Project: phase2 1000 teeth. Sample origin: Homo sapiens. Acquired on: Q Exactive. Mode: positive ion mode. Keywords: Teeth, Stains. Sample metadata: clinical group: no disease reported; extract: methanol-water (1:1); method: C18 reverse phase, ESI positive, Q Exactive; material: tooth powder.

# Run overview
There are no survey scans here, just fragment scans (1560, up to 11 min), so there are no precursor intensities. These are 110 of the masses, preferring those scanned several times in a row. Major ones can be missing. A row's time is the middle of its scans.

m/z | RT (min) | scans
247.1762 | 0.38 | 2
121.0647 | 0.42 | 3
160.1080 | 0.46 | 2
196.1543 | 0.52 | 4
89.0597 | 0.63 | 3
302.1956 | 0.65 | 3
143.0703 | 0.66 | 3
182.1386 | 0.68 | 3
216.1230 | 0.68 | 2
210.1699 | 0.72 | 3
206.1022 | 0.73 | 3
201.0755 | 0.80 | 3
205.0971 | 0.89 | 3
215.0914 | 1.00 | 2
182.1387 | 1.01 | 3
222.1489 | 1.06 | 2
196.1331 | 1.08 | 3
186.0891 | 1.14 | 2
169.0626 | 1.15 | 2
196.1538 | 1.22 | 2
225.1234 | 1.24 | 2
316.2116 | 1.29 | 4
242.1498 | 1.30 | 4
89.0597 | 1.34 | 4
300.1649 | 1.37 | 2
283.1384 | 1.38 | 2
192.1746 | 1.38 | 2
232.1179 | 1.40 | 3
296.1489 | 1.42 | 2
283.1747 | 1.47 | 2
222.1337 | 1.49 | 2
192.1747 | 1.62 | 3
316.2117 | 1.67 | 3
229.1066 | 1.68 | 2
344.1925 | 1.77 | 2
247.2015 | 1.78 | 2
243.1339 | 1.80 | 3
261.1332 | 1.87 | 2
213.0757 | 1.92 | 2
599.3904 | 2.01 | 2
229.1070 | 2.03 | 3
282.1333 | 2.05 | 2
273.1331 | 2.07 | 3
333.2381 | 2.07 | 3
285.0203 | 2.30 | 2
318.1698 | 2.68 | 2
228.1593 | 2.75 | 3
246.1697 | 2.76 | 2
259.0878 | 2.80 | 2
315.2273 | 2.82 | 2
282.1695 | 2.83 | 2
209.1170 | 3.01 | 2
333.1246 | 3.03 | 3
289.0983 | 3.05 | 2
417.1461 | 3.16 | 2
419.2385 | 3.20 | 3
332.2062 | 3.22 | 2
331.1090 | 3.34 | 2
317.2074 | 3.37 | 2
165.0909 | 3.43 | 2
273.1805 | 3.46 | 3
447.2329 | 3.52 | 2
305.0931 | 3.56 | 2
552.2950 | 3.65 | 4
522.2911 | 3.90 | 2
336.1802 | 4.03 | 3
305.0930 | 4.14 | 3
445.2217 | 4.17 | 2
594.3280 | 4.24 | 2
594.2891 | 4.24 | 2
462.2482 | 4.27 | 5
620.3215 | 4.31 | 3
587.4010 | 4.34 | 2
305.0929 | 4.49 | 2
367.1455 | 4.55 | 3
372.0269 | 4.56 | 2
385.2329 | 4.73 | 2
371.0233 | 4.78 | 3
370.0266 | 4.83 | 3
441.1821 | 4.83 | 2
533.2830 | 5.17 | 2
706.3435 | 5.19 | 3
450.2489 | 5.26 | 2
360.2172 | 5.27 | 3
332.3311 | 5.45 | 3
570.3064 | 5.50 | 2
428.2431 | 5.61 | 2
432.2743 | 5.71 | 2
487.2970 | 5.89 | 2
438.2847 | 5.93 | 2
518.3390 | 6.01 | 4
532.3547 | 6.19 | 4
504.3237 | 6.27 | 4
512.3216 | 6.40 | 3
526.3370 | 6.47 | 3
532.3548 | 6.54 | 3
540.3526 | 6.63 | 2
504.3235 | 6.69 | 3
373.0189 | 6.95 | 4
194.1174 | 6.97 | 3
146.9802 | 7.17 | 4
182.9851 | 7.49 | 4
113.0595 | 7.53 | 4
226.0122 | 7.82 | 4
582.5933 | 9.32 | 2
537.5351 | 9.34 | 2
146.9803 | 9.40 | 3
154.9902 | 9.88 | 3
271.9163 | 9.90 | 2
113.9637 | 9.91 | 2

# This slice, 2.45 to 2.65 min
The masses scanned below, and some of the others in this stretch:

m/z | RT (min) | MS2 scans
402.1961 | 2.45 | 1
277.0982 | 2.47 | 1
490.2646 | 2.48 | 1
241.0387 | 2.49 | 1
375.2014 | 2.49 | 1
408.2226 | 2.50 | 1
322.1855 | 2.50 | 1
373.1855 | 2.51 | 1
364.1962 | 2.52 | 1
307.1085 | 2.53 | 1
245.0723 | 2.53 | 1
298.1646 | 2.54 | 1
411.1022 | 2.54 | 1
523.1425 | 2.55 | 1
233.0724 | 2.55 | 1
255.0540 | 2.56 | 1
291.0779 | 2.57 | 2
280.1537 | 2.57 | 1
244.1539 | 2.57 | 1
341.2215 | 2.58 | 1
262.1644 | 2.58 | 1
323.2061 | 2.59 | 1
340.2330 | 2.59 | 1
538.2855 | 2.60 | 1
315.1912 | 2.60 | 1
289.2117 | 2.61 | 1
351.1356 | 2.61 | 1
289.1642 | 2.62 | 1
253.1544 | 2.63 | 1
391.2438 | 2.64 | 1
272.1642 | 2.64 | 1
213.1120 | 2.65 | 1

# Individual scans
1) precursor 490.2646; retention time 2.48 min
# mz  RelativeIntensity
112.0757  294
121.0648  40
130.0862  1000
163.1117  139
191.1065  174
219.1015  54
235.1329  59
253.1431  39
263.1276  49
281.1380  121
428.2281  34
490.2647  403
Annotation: Composition C23H40NO10+; not identified further. (p = 0.94). Class: Carboxylic acids and derivatives.
Assigned peaks:
- m/z 490.2647 C23H40NO10+ (precursor)
- m/z 281.1380 C15H21O5+
- m/z 263.1276 C15H19O4+
- m/z 235.1329 C14H19O3+
- m/z 219.1015 C13H15O3+
- m/z 191.1065 C12H15O2+
- m/z 163.1117 C11H15O+
- m/z 130.0862 C6H12NO2+
- m/z 121.0648 C8H9O+
- m/z 112.0757 C6H10NO+

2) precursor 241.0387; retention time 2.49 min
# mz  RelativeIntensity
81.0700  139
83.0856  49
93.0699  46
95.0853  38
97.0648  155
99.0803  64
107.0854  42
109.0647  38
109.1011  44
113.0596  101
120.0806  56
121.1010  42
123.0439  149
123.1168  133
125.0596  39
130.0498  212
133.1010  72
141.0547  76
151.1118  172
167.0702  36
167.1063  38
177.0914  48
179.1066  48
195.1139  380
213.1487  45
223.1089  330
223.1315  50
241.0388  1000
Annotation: Low-mass fragments fit 125.0596 C7H9O2+, 123.0439 C7H7O2+, 120.0806 C8H10N+, 113.0596 C6H9O2+, 109.0647 C7H9O+, 99.0803 C6H11O+, 97.0648 C6H9O+, 93.0699 C7H9+, 83.0856 C6H11+, 81.0700 C6H9+. No formula scored well. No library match.

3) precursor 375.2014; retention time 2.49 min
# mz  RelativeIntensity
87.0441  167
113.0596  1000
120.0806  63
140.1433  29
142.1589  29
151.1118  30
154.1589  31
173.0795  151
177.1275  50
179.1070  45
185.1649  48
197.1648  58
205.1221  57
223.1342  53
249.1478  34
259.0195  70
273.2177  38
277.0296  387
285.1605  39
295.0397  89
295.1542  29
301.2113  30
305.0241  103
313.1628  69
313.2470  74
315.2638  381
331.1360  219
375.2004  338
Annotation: Likely formula C19H26N4O4 ([M+H]+, ion C19H27N4O4+). This scan alone may not settle the call. (p = 0.83).
Assigned peaks:
- m/z 375.2004 C19H27N4O4+ (precursor)
- m/z 205.1221 C13H17O2+ (loss of C6H10N4O2)
- m/z 197.1648 C11H21N2O+ (loss of C8H6N2O3)
- m/z 185.1649 C10H21N2O+ (loss of C9H6N2O3)
- m/z 179.1070 C11H15O2+ (loss of C8H12N4O2)
- m/z 177.1275 C12H17O+ (loss of C7H10N4O3)
- m/z 120.0806 C8H10N+
- m/z 113.0596 C6H9O2+
- m/z 87.0441 C4H7O2+

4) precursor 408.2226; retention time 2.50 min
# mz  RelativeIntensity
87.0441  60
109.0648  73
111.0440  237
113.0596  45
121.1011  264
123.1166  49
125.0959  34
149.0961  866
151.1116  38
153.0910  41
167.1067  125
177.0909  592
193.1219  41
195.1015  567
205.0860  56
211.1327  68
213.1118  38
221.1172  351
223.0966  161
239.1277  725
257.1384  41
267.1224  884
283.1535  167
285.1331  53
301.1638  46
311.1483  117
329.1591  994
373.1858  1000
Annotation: Tentatively C=C(CC(C)(CC(C)(C)C(=O)OCCO)C(=O)OCCO)C(=O)OCCO or a related isomer (C18H30O9, [M+NH4]+). (p = 0.50).
Assigned peaks:
- m/z 373.1858 C18H29O8+ (loss of H2O + NH3)
- m/z 329.1591 C16H25O7+
- m/z 311.1483 C16H23O6+
- m/z 301.1638 C15H25O6+ (loss of C3H9NO3)
- m/z 283.1535 C15H23O5+
- m/z 257.1384 C13H21O5+ (loss of C5H13NO4)
- m/z 223.0966 C12H15O4+
- m/z 221.1172 C13H17O3+
- m/z 211.1327 C12H19O3+ (loss of C6H15NO6)
- m/z 205.0860 C12H13O3+
- m/z 195.1015 C11H15O3+
- m/z 193.1219 C12H17O2+
- m/z 177.0909 C11H13O2+
- m/z 167.1067 C10H15O2+
- m/z 153.0910 C9H13O2+
- m/z 149.0961 C10H13O+
- m/z 123.1166 C9H15+
- m/z 121.1011 C9H13+
- m/z 113.0596 C6H9O2+
- m/z 111.0440 C6H7O2+
- m/z 109.0648 C7H9O+
- m/z 87.0441 C4H7O2+

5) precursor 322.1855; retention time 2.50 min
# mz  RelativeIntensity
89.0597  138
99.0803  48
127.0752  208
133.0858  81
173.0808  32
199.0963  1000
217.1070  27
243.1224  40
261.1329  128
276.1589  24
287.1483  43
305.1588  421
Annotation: Likely formula C14H24O7 ([M+NH4]+, ion C14H28NO7+). Much of the strong signal is not assigned to this ion.

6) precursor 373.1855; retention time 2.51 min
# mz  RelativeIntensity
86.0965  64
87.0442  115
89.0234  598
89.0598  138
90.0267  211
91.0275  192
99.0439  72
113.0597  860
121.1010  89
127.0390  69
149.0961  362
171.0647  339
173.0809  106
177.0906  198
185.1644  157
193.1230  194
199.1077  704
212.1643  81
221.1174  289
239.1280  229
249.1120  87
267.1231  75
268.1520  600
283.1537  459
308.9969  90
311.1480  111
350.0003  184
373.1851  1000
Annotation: Appears at about the same time as scan 4, and the two masses fit one molecule, C18H30O9, as [M+NH4]+ there and [M+H-H2O]+ here. Without that clue: Losses from the precursor: C6H12O6 to 193.1230. Low-mass fragments fit 173.0809 C8H13O4+, 149.0961 C10H13O+, 127.0390 C6H7O3+, 121.1010 C9H13+, 113.0597 C6H9O2+, 99.0439 C5H7O2+, 89.0598 C4H9O2+, 89.0234 C3H5O3+, 87.0442 C4H7O2+, 86.0965 C5H12N+. No formula scored well. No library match.

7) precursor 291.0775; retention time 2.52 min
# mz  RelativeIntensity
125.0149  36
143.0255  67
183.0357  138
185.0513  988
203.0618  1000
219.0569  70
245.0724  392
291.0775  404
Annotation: Reads as calcium adduct ion (CaC13H17NO4+). (p = 0.58)

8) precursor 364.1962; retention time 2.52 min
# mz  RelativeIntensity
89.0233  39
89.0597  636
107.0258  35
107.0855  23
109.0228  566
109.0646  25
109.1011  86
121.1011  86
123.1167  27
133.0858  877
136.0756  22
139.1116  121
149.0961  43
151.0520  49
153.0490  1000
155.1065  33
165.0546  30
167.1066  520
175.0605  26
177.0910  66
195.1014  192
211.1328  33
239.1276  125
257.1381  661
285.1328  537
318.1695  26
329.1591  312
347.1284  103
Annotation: Tentative composition C16H30NO8+. This scan alone may not settle the call. (p = 0.82).
Assigned peaks:
- m/z 329.1591 C16H25O7+ (loss of H2O + NH3)
- m/z 285.1328 C14H21O6+
- m/z 257.1381 C13H21O5+ (loss of C3H9NO3)
- m/z 239.1276 C13H19O4+
- m/z 195.1014 C11H15O3+
- m/z 177.0910 C11H13O2+
- m/z 167.1066 C10H15O2+ (loss of C6H15NO6)
- m/z 149.0961 C10H13O+
- m/z 139.1116 C9H15O+
- m/z 133.0858 C6H13O3+
- m/z 121.1011 C9H13+
- m/z 109.1011 C8H13+
- m/z 89.0597 C4H9O2+

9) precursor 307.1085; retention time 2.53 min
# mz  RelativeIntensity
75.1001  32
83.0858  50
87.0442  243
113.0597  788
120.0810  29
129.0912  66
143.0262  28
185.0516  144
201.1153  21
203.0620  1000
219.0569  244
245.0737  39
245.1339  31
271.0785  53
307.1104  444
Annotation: Low-mass fragments fit 129.0912 C7H13O2+, 113.0597 C6H9O2+, 87.0442 C4H7O2+. No formula scored well. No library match.

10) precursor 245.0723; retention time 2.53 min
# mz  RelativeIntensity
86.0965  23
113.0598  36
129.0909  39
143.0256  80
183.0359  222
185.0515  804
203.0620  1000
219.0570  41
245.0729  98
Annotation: Losses from the precursor: C2H2O to 203.0620, C2H4O2 to 185.0515. Ranked ion formulas (unconfirmed): C14H14O2P+ 0.74; C10H11F2N2O3+ 0.12. Assuming C14H14O2P+: assigned product ions: 219.0570 C12H12O2P+, 143.0256 C6H8O2P+. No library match.

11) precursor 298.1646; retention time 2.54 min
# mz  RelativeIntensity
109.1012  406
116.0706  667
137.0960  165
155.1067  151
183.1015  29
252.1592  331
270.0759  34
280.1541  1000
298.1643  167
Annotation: Likely formula C15H23NO5 ([M+H]+, ion C15H24NO5+). (p = 0.99). Class: Carboxylic acids and derivatives.
Ranked candidates for C15H23NO5 [M+H]+:
- CC1(C(=O)N2CCCC2C(=O)O)CCC(C(=O)O)C1(C)C 15%
- CC1(C(=O)O)CCC(C(=O)N2CCCC2C(=O)O)C1(C)C (in silico) 13%
- other 72%
Assigned peaks:
- m/z 298.1643 C15H24NO5+ (precursor)
- m/z 280.1541 C15H22NO4+ (loss of H2O)
- m/z 252.1592 C14H22NO3+ (loss of CH2O2)
- m/z 155.1067 C9H15O2+ (loss of C6H9NO3)
- m/z 137.0960 C9H13O+ (loss of C6H11NO4)
- m/z 116.0706 C5H10NO2+ (loss of C10H14O3)
- m/z 109.1012 C8H13+ (loss of C7H11NO5)

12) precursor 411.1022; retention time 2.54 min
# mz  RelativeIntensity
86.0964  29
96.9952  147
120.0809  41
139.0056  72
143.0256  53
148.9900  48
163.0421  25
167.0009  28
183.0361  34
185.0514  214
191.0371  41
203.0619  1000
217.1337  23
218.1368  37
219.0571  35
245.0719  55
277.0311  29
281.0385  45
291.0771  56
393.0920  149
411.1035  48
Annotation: Losses from the precursor: H2O to 393.0920. No formula scored well. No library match.

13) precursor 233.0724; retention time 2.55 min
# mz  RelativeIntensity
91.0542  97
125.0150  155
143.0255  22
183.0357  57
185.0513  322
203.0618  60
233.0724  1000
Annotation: Likely formula C13H13O2P ([M+H]+, ion C13H14O2P+). (p = 0.76). Class: Benzene and substituted derivatives.
Ranked candidates for C13H13O2P [M+H]+:
- (Diphenylphosphoryl)methanol, O=P(CO)(c1ccccc1)c1ccccc1 46%
- other 54%
Assigned peaks:
- m/z 233.0724 C13H14O2P+ (precursor)
- m/z 143.0255 C6H8O2P+ (loss of C7H6)

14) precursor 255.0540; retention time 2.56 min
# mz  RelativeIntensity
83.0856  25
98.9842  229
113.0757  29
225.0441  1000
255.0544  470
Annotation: Elutes with scan 13, and the two masses fit one molecule, C13H13O2P, as [M+H]+ there and [M+Na]+ here. Without that clue: Reads as siloxane background ion. (p = 0.95)

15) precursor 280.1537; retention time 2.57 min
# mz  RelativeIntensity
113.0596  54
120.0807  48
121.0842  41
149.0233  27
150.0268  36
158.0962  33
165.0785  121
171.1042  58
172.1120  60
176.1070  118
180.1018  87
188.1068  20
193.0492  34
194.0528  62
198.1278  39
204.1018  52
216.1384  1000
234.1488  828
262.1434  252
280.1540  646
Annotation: Composition C15H22NO4+; not identified further. (p = 0.99).
Assigned peaks:
- m/z 280.1540 C15H22NO4+ (precursor)
- m/z 262.1434 C15H20NO3+ (loss of H2O)
- m/z 234.1488 C14H20NO2+ (loss of CH2O2)
- m/z 216.1384 C14H18NO+ (loss of CH2O2 + H2O)
- m/z 204.1018 C12H14NO2+ (loss of C3H8O2)
- m/z 180.1018 C10H14NO2+ (loss of C5H8O2)
- m/z 176.1070 C11H14NO+ (loss of C4H8O3)
- m/z 172.1120 C12H14N+ (loss of C3H8O4)
- m/z 165.0785 C9H11NO2+•
- m/z 120.0807 C8H10N+ (loss of C7H12O4)
- m/z 113.0596 C6H9O2+ (loss of C9H13NO2)

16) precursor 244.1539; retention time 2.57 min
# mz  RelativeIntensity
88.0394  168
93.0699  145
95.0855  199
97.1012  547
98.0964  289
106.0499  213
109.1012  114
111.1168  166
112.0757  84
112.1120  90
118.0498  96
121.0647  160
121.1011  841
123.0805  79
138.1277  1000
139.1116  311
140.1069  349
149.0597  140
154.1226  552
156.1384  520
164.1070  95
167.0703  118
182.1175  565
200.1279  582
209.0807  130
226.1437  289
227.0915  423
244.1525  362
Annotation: Composition C12H22NO4+; not identified further. (p = 1.00).
Assigned peaks:
- m/z 244.1525 C12H22NO4+ (precursor)
- m/z 226.1437 C12H20NO3+ (loss of H2O)
- m/z 200.1279 C10H18NO3+ (loss of C2H4O)
- m/z 182.1175 C10H16NO2+ (loss of C2H6O2)
- m/z 167.0703 C9H11O3+
- m/z 164.1070 C10H14NO+
- m/z 156.1384 C9H18NO+ (loss of C3H4O3)
- m/z 154.1226 C9H16NO+ (loss of C3H6O3)
- m/z 149.0597 C9H9O2+
- m/z 140.1069 C8H14NO+ (loss of C4H8O3)
- m/z 139.1116 C9H15O+ (loss of C3H7NO3)
- m/z 138.1277 C9H16N+ (loss of C3H6O4)
- m/z 123.0805 C8H11O+ (loss of C4H11NO3)
- m/z 121.1011 C9H13+ (loss of C3H9NO4)
- m/z 121.0647 C8H9O+
- m/z 118.0498 C4H8NO3+ (loss of C8H14O)
- m/z 112.1120 C7H14N+ (loss of C5H8O4)
- m/z 112.0757 C6H10NO+ (loss of C6H12O3)
- m/z 111.1168 C8H15+ (loss of C4H7NO4)
- m/z 109.1012 C8H13+ (loss of C4H9NO4)
- m/z 106.0499 C3H8NO3+ (loss of C9H14O)
- m/z 98.0964 C6H12N+ (loss of C6H10O4)
- m/z 97.1012 C7H13+ (loss of C5H9NO4)
- m/z 95.0855 C7H11+ (loss of C5H11NO4)
- m/z 93.0699 C7H9+ (loss of C5H13NO4)
- m/z 88.0394 C3H6NO2+ (loss of C9H16O2)

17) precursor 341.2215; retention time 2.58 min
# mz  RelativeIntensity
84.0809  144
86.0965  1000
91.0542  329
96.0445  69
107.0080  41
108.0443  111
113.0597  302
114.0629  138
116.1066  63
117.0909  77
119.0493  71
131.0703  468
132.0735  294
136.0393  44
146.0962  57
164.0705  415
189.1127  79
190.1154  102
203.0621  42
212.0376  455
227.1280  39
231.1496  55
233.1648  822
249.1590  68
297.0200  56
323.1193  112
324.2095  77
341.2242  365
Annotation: Likely formula C21H28N2O2 ([M+H]+, ion C21H29N2O2+). (p = 0.78).
Assigned peaks:
- m/z 341.2242 C21H29N2O2+ (precursor)
- m/z 249.1590 C14H21N2O2+ (loss of C7H8)
- m/z 233.1648 C14H21N2O+ (loss of C7H8O)
- m/z 231.1496 C14H19N2O+ (loss of C7H10O)
- m/z 164.0705 C9H10NO2+ (loss of C12H19N)
- m/z 146.0962 C10H12N+ (loss of C11H17NO2)
- m/z 136.0393 C7H6NO2+
- m/z 119.0493 C8H7O+
- m/z 117.0909 C6H13O2+
- m/z 116.1066 C6H14NO+
- m/z 113.0597 C6H9O2+
- m/z 108.0443 C6H6NO+
- m/z 96.0445 C5H6NO+
- m/z 91.0542 C7H7+
- m/z 86.0965 C5H12N+
- m/z 84.0809 C5H10N+

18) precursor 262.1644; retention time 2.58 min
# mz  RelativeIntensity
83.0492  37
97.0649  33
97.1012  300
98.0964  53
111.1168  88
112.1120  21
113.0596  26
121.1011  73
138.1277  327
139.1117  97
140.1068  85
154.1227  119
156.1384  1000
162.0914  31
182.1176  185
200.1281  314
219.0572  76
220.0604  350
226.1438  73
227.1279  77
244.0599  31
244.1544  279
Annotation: Likely formula C12H23NO5 ([M+H]+, ion C12H24NO5+). (p = 0.97).
Assigned peaks:
- m/z 244.1544 C12H22NO4+ (loss of H2O)
- m/z 227.1279 C12H19O4+ (loss of H2O + NH3)
- m/z 226.1438 C12H20NO3+ (loss of 2 H2O)
- m/z 200.1281 C10H18NO3+ (loss of C2H6O2)
- m/z 182.1176 C10H16NO2+
- m/z 156.1384 C9H18NO+ (loss of C3H6O4)
- m/z 154.1227 C9H16NO+ (loss of C3H8O4)
- m/z 140.1068 C8H14NO+ (loss of C4H10O4)
- m/z 139.1117 C9H15O+ (loss of C3H9NO4)
- m/z 138.1277 C9H16N+ (loss of C3H8O5)
- m/z 121.1011 C9H13+
- m/z 111.1168 C8H15+ (loss of C4H9NO5)
- m/z 98.0964 C6H12N+ (loss of C6H12O5)
- m/z 97.1012 C7H13+ (loss of C5H11NO5)

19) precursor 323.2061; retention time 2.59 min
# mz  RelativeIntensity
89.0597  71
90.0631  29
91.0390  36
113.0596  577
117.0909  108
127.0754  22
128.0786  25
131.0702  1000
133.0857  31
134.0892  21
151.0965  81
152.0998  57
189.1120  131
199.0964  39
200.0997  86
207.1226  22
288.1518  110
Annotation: Tentative composition C15H31O7+. The call may need more than this one scan. (p = 0.75).
Assigned peaks:
- m/z 189.1120 C9H17O4+ (loss of C6H14O3)
- m/z 151.0965 C6H15O4+ (loss of C9H16O3)
- m/z 131.0702 C6H11O3+ (loss of C9H20O4)
- m/z 117.0909 C6H13O2+
- m/z 113.0596 C6H9O2+
- m/z 89.0597 C4H9O2+

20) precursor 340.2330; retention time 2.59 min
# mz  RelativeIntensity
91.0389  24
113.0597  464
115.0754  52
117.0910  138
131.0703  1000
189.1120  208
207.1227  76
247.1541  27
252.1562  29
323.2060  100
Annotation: Likely formula C15H30O7 ([M+NH4]+, ion C15H34NO7+). (p = 0.93).
Ranked candidates for C15H30O7 [M+NH4]+:
- CC(O)COC(C)COC(C)COC(C)COC(C)C(=O)O (in silico) 16%
- other 84%
Assigned peaks:
- m/z 323.2060 C15H31O7+ (loss of NH3)
- m/z 207.1227 C9H19O5+ (loss of C6H15NO2)
- m/z 131.0703 C6H11O3+
- m/z 117.0910 C6H13O2+
- m/z 115.0754 C6H11O2+
- m/z 113.0597 C6H9O2+

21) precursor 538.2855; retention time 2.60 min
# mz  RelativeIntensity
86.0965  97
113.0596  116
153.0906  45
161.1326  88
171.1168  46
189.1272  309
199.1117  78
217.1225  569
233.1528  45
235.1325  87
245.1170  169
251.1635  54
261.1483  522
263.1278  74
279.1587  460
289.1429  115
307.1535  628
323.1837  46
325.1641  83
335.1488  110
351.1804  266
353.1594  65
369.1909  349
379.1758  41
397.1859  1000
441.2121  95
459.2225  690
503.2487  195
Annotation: Losses from the precursor: H2O + NH3 to 503.2487. Low-mass fragments fit 161.1326 C12H17+, 113.0596 C6H9O2+, 86.0965 C5H12N+. No formula scored well. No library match.

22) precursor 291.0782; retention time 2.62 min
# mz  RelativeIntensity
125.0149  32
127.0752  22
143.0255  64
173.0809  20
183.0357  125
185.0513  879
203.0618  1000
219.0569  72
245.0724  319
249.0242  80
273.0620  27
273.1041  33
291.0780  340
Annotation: Reads as calcium adduct ion (CaC13H17NO4+). (p = 0.58)

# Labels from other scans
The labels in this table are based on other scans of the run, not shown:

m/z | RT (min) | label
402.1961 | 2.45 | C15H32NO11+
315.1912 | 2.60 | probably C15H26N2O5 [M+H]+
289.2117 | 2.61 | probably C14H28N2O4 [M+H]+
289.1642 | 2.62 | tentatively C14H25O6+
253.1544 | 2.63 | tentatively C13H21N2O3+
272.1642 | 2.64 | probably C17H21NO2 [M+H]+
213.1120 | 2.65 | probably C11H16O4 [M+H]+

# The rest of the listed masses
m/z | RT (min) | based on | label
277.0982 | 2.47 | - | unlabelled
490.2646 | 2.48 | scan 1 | C23H40NO10+
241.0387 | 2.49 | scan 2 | unlabelled
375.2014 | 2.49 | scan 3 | probably C19H26N4O4 [M+H]+
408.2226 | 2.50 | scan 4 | tentatively C=C(CC(C)(CC(C)(C)C(=O)OCCO)C(=O)OCCO)C(=O)OCCO or an isomer, C18H30O9 [M+NH4]+
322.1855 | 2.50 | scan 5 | probably C14H24O7 [M+NH4]+ (the spectrum may be mixed)
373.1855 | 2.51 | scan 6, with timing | probably [M+H-H2O]+ of the molecule that gives 408.2226 (C18H30O9)
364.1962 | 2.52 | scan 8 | tentatively C16H30NO8+
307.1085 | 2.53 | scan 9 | unlabelled
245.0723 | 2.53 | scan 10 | unlabelled
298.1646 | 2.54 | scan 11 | probably C15H23NO5 [M+H]+
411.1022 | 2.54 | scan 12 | unlabelled
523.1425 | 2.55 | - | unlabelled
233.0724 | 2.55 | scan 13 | probably C13H13O2P [M+H]+
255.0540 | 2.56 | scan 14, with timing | probably [M+Na]+ of the molecule that gives 233.0724 (C13H13O2P)
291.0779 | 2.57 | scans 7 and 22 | probably a calcium adduct ion
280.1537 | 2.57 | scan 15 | C15H22NO4+
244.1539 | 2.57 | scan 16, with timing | probably [M+H-H2O]+ of the molecule that gives 262.1644 (C12H23NO5)
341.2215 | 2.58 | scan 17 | probably C21H28N2O2 [M+H]+
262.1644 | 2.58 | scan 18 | probably C12H23NO5 [M+H]+
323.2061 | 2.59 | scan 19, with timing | probably [M+H]+ of the molecule that gives 340.2330 (C15H30O7)
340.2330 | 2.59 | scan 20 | probably C15H30O7 [M+NH4]+
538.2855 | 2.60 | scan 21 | unlabelled
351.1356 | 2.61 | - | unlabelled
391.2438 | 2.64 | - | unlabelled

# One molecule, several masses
- At 2.50 min, 2 masses probably come from one molecule, tentatively C=C(CC(C)(CC(C)(C)C(=O)OCCO)C(=O)OCCO)C(=O)OCCO or an isomer (C18H30O9): 408.2226 [M+NH4]+ and 373.1855 [M+H-H2O]+.
- At 2.55 min, 2 masses probably come from one molecule, C13H13O2P: 233.0724 [M+H]+ and 255.0540 [M+Na]+.
- At 2.58 min, 2 masses probably come from one molecule, C12H23NO5: 262.1644 [M+H]+ and 244.1539 [M+H-H2O]+.
- At 2.59 min, 2 masses probably come from one molecule, C15H30O7: 340.2330 [M+NH4]+ and 323.2061 [M+H]+.